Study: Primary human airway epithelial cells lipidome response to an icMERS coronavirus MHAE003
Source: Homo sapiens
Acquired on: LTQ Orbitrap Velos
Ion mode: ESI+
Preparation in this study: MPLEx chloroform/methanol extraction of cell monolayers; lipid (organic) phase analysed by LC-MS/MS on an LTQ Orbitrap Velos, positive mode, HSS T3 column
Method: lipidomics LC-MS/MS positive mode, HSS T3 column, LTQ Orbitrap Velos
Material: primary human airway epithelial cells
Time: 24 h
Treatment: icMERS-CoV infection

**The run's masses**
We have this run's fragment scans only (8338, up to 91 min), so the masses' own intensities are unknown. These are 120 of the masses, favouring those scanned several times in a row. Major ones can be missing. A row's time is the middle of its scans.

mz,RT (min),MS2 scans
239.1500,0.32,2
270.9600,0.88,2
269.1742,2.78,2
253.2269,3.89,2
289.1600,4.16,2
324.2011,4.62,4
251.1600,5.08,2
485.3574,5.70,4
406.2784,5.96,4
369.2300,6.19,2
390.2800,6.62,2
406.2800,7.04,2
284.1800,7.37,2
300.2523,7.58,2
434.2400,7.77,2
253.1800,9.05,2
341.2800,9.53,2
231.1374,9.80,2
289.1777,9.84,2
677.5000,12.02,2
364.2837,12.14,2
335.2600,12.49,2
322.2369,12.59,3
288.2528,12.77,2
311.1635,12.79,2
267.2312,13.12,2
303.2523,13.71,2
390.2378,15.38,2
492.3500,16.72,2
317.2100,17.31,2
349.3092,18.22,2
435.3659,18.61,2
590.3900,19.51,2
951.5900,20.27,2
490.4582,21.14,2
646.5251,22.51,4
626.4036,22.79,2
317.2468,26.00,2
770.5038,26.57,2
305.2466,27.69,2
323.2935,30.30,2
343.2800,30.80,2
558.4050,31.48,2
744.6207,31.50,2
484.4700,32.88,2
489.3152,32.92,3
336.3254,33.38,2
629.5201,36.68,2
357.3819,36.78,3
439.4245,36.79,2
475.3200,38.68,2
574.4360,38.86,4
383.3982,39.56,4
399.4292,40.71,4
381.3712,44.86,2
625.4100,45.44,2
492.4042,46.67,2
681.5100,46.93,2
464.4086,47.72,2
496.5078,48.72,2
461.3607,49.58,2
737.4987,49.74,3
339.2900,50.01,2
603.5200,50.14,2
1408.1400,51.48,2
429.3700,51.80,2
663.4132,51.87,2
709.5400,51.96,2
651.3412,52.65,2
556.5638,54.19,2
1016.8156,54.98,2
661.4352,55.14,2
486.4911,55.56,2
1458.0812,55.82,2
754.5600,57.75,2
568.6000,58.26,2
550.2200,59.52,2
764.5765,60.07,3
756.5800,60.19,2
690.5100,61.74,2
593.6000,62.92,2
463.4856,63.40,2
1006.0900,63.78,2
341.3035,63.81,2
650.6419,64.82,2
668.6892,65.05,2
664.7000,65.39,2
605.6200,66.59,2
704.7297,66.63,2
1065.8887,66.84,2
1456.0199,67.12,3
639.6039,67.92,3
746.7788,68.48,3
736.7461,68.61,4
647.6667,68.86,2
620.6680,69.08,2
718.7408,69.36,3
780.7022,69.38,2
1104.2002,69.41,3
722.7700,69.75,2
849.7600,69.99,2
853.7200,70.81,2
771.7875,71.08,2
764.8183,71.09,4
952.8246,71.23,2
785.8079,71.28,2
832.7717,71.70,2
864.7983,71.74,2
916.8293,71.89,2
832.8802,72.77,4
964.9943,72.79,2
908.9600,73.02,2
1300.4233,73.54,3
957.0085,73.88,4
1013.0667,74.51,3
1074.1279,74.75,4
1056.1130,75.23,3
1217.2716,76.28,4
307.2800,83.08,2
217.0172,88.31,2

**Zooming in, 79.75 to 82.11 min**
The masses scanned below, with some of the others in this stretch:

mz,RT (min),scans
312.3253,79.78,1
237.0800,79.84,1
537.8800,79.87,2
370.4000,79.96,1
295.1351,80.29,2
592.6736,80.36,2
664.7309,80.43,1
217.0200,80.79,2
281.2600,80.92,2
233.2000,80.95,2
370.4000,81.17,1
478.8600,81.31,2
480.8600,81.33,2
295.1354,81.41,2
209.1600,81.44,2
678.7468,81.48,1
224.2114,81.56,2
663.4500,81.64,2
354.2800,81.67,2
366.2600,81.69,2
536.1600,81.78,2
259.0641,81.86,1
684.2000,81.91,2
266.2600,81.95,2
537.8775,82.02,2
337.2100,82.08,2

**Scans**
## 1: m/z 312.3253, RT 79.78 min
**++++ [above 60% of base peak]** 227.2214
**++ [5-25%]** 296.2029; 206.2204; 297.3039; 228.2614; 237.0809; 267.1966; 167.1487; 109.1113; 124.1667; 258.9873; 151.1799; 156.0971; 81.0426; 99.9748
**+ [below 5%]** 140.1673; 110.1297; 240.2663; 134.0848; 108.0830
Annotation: Tentative composition C20H42NO+. Some main peaks are unassigned, so the spectrum may be mixed.

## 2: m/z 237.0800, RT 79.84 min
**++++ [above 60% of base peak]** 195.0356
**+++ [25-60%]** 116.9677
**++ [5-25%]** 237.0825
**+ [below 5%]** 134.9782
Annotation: Likely inorganic or metal-containing ion. Confidence 0.93.

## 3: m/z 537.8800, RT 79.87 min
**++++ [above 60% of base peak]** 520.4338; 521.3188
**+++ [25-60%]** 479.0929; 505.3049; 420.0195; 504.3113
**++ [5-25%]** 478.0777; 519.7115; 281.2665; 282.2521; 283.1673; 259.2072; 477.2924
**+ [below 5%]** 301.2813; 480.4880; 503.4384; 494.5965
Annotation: Likely inorganic or metal-containing ion. A better scan would help confirm this. Confidence 0.78.

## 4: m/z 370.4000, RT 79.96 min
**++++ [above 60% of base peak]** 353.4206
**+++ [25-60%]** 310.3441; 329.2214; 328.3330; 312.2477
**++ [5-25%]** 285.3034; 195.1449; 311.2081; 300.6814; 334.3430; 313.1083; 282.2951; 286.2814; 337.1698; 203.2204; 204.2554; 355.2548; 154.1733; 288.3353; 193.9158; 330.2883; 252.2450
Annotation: Tentative composition C24H52NO+. A better scan would help confirm this. Some main peaks are unassigned, so the spectrum may be mixed.

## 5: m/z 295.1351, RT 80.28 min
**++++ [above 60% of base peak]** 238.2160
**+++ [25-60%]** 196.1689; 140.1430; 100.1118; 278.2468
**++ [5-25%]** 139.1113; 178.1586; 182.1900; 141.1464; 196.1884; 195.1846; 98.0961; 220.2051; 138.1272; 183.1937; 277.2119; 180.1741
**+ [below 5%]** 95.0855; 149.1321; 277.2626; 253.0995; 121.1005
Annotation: No annotation.

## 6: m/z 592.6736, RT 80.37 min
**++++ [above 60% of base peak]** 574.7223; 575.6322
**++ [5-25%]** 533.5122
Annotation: Tentative composition C41H86N+.

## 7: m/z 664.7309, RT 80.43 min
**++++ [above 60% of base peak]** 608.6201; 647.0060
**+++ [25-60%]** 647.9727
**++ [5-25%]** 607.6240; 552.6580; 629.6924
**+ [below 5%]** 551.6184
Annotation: Likely inorganic or metal-containing ion. A better scan would help confirm this. Confidence 0.77.

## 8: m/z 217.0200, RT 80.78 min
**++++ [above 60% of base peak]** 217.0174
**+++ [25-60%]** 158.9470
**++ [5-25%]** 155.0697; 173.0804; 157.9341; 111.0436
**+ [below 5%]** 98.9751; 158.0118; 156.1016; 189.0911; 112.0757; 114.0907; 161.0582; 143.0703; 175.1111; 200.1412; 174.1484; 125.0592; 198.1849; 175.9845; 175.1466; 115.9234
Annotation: Unknown.

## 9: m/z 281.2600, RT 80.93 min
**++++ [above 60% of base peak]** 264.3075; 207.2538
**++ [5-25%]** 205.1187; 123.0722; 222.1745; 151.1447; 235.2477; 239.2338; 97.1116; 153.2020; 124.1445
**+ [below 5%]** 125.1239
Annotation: Tentative composition C17H33N2O+. A better scan would help confirm this. Some main peaks are unassigned, so the spectrum may be mixed.

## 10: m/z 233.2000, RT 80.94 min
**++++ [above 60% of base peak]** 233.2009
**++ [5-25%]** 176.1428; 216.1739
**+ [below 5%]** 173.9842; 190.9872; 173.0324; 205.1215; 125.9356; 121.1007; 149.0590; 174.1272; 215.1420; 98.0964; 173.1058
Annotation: Neutral losses: NH3 to 216.1739. By mass alone: 174.1272 C12H16N+, 121.1007 C9H13+.

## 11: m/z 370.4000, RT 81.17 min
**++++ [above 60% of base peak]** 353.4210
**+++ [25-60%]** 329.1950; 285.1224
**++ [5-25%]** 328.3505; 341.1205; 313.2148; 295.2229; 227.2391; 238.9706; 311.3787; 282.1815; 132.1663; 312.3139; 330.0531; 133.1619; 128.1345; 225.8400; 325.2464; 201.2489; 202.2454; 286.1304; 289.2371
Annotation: Tentative composition C24H52NO+. A better scan would help confirm this. Some main peaks are unassigned, so the spectrum may be mixed.

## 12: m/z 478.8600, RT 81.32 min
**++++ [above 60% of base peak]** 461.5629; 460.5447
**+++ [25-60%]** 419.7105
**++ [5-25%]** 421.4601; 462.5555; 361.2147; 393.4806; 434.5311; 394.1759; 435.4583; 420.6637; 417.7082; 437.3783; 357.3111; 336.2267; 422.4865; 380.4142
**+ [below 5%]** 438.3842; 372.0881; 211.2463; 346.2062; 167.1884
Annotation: Likely inorganic or metal-containing ion. A better scan would help confirm this. Confidence 0.78.

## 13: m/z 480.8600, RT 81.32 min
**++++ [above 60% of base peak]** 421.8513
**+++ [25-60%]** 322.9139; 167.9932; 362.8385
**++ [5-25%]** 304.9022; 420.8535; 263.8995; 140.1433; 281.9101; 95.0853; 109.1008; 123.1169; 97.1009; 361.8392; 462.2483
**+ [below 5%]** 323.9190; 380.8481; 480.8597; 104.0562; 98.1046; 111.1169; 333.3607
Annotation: Likely inorganic or metal-containing ion. Confidence 0.80.

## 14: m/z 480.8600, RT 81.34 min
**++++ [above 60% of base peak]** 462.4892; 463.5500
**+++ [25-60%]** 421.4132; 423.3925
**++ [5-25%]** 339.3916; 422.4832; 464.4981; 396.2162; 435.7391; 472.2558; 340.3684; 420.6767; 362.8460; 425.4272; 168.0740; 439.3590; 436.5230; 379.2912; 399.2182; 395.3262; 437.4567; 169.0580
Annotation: Likely inorganic or metal-containing ion. A better scan would help confirm this. Confidence 0.78.

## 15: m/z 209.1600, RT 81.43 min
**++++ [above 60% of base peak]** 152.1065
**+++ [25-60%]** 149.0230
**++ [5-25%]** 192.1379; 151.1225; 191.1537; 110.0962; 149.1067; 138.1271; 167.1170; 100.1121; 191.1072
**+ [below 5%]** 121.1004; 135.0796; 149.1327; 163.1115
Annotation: No annotation.

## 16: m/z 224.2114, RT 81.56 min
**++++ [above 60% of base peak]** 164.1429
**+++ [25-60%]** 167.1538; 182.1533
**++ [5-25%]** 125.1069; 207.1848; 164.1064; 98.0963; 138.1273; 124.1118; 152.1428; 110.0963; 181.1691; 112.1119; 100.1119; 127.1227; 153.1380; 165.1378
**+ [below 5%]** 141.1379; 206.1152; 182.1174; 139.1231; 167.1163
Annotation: Ion C13H26N3+, likely [M+H]+ of C13H25N3; structure open. Confidence 0.87.
Structure candidates for C13H25N3 [M+H]+, most likely first: CC(C)C1N2CC3(C)CN1CC(C)(C2)C3N, p=11%; none of these, p=89%
Peaks: 98.0963 C6H12N+; 100.1119 C6H14N+; 110.0963 C7H12N+; 112.1119 C7H14N+; 124.1118 C8H14N+; 125.1069 C7H13N2+ (loss of C6H13N); 127.1227 C7H15N2+ (loss of C6H11N); 138.1273 C9H16N+ (loss of C4H10N2); 141.1379 C8H17N2+ (loss of C5H9N); 152.1428 C10H18N+ (loss of C3H8N2); 153.1380 C9H17N2+ (loss of C4H9N); 164.1429 C11H18N+ (loss of C2H8N2); 165.1378 C10H17N2+ (loss of C3H9N); 167.1538 C10H19N2+ (loss of C3H7N); 181.1691 C11H21N2+ (loss of C2H5N); 207.1848 C13H23N2+ (loss of NH3)

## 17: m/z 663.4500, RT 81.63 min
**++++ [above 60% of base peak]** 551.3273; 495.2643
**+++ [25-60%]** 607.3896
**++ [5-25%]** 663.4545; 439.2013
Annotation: Likely Tris(2,4-di-tert-butylphenyl)phosphate, CC(C)(C)c1ccc(OP(=O)(Oc2ccc(C(C)(C)C)cc2C(C)(C)C)Oc2ccc(C(C)(C)C)cc2C(C)(C)C)c(C(C)(C)C)c1 (C42H63O4P, [M+H]+). Confidence 0.80. Class: Organic phosphoric acids and derivatives.
Structure candidates for C42H63O4P [M+H]+, most likely first: Tris(2,4-di-tert-butylphenyl)phosphate, CC(C)(C)c1ccc(OP(=O)(Oc2ccc(C(C)(C)C)cc2C(C)(C)C)Oc2ccc(C(C)(C)C)cc2C(C)(C)C)c(C(C)(C)C)c1, p=80%; tris(3,5-ditert-butylphenyl) phosphate, CC(C)(C)c1cc(OP(=O)(Oc2cc(C(C)(C)C)cc(C(C)(C)C)c2)Oc2cc(C(C)(C)C)cc(C(C)(C)C)c2)cc(C(C)(C)C)c1, p=4%; none of these, p=16%
Peaks: 439.2013 C26H32O4P+; 495.2643 C30H40O4P+; 551.3273 C34H48O4P+; 607.3896 C38H56O4P+ (loss of C4H8); 663.4545 precursor

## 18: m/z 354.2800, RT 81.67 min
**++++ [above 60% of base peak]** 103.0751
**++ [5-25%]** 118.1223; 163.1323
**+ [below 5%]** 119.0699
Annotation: By mass alone: 163.1323 C8H19O3+, 118.1223 C6H16NO+.

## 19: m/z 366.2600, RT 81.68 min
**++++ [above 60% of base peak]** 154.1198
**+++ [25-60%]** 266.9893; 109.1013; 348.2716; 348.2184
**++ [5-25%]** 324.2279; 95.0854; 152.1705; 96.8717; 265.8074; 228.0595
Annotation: By mass alone: 109.1013 C8H13+, 95.0854 C7H11+.

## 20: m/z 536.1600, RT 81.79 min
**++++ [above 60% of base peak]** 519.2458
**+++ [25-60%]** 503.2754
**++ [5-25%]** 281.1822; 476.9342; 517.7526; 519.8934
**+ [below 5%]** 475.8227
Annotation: Likely siloxane background ion. A better scan would help confirm this. Confidence 0.93.

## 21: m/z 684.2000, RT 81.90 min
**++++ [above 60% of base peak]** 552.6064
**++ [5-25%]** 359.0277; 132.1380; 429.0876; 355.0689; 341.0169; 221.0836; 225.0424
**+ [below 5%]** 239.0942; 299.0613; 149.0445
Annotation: Likely siloxane background ion. Confidence 0.95.

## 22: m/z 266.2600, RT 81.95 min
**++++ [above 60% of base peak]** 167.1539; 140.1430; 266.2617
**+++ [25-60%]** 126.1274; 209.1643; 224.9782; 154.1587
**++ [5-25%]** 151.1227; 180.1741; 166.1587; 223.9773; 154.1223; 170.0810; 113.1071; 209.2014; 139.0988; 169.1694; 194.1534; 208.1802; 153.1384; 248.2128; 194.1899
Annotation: By mass alone: 169.1694 C10H21N2+, 167.1539 C10H19N2+, 166.1587 C11H20N+, 154.1587 C10H20N+, 153.1384 C9H17N2+, 151.1227 C9H15N2+, 140.1430 C9H18N+, 126.1274 C8H16N+, 113.1071 C6H13N2+.

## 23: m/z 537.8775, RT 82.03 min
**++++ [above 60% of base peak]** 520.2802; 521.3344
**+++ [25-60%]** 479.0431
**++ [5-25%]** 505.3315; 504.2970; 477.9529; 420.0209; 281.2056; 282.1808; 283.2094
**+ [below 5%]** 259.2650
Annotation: Likely inorganic or metal-containing ion. A better scan would help confirm this. Confidence 0.78.

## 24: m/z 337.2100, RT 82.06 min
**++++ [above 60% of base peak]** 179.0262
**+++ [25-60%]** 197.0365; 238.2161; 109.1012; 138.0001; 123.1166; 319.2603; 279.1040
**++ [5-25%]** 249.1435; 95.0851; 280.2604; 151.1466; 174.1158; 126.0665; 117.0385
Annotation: By mass alone: 123.1166 C9H15+, 109.1012 C8H13+, 95.0851 C7H11+.

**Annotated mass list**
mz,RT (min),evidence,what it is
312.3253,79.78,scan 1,tentatively C20H42NO+ (the spectrum may be mixed)
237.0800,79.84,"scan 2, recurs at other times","probably an inorganic or metal-containing ion (perhaps background, or a peak's tail)"
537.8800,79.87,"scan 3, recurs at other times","probably an inorganic or metal-containing ion (perhaps background, or a peak's tail)"
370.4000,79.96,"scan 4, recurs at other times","tentatively C24H52NO+ (the spectrum may be mixed) (perhaps background, or a peak's tail)"
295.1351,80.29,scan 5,unknown
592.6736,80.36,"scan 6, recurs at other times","tentatively C41H86N+ (perhaps background, or a peak's tail)"
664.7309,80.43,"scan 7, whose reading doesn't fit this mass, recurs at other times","unknown (perhaps background, or a peak's tail)"
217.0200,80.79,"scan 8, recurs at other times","unknown (perhaps background, or a peak's tail)"
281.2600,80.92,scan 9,tentatively C17H33N2O+ (the spectrum may be mixed)
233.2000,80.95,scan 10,unknown
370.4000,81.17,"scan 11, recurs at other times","tentatively C24H52NO+ (the spectrum may be mixed) (perhaps background, or a peak's tail)"
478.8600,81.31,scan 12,probably an inorganic or metal-containing ion
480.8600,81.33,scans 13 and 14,probably an inorganic or metal-containing ion
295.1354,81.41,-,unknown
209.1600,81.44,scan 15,unknown
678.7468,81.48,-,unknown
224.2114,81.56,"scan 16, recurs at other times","probably C13H25N3 [M+H]+ (perhaps background, or a peak's tail)"
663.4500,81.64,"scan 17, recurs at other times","likely Tris(2,4-di-tert-butylphenyl)phosphate, C42H63O4P [M+H]+, usually a lab contaminant (perhaps background, or a peak's tail)"
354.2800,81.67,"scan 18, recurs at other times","unknown (perhaps background, or a peak's tail)"
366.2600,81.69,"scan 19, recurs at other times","unknown (perhaps background, or a peak's tail)"
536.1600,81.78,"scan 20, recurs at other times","probably a siloxane background ion (perhaps background, or a peak's tail)"
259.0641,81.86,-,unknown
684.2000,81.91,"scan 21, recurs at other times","probably a siloxane background ion (perhaps background, or a peak's tail)"
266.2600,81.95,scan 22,unknown
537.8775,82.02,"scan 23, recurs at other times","probably an inorganic or metal-containing ion (perhaps background, or a peak's tail)"
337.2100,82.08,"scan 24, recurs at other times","unknown (perhaps background, or a peak's tail)"